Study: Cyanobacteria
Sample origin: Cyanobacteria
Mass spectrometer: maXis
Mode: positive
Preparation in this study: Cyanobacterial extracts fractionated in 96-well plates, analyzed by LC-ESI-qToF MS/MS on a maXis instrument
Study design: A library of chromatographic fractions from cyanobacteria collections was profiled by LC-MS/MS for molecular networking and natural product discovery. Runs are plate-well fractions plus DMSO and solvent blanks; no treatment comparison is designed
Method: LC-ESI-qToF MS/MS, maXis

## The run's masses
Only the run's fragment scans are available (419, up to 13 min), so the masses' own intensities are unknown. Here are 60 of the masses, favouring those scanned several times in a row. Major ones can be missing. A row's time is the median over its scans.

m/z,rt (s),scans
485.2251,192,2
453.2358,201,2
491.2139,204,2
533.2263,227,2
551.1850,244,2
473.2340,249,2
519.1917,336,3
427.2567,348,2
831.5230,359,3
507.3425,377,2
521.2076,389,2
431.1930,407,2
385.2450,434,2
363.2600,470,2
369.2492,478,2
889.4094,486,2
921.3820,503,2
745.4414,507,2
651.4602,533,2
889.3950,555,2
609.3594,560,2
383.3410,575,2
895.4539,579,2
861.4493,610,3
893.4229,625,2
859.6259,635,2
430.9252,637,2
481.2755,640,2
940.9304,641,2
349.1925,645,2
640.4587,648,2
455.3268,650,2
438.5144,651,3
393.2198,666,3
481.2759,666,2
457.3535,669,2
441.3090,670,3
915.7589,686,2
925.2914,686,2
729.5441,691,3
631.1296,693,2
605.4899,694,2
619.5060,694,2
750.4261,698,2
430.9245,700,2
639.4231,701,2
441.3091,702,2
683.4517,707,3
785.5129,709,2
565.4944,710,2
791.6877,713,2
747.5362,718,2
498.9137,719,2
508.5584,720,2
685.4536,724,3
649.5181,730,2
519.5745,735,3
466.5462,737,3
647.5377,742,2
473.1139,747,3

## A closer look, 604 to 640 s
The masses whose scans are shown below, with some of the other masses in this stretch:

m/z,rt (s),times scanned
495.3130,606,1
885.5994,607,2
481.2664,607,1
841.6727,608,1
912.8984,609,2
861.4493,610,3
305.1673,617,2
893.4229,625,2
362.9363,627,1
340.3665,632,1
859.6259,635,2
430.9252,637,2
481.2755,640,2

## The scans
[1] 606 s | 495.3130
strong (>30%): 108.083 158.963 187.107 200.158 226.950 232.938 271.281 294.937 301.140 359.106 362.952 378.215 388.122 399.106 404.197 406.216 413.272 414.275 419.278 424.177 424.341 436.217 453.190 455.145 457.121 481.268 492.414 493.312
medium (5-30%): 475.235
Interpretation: Ion formula probably C29H44NaO5+. Another ion of the same compound would help confirm this.

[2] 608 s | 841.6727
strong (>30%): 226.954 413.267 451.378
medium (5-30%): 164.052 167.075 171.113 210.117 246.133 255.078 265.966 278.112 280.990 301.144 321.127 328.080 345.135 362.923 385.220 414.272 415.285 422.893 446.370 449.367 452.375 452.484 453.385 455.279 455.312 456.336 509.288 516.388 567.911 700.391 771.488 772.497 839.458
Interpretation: Ion formula probably C56H89O5+.
Fragment ions:
- 255.078 = C19H11O+
- 301.144 = C18H21O4+
- 321.127 = C24H17O+
- 385.220 = C27H29O2+
- 413.267 = C26H37O4+
- 415.285 = C26H39O4+
- 449.367 = C28H49O4+
- 451.378 = C28H51O4+
- 455.279 = C28H39O5+
- 455.312 = C29H43O4+

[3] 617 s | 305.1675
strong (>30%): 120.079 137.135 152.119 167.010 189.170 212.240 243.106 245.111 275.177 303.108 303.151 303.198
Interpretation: Ion formula probably C20H21N2O+. This scan alone may not settle the call.

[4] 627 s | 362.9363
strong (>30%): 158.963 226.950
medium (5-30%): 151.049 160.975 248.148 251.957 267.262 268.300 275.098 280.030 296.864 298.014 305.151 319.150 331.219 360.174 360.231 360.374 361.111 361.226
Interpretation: Reads as inorganic or metal-containing ion. This scan alone may not settle the call. (p = 0.71)

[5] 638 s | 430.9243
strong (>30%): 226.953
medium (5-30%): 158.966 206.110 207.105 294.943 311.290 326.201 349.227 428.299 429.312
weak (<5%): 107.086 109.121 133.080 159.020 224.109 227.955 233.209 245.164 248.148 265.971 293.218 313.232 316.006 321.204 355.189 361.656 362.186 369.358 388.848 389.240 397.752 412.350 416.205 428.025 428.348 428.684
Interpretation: Reads as inorganic or metal-containing ion. This scan alone may not settle the call. (p = 0.50)

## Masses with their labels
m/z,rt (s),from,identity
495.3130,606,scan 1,tentatively C29H44NaO5+
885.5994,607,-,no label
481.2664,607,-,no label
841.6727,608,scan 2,tentatively C56H89O5+
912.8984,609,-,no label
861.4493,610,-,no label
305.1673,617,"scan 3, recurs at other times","tentatively C20H21N2O+ (perhaps background, or a peak's tail)"
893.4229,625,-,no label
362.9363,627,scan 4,probably an inorganic or metal-containing ion
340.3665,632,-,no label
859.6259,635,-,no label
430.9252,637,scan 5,probably an inorganic or metal-containing ion
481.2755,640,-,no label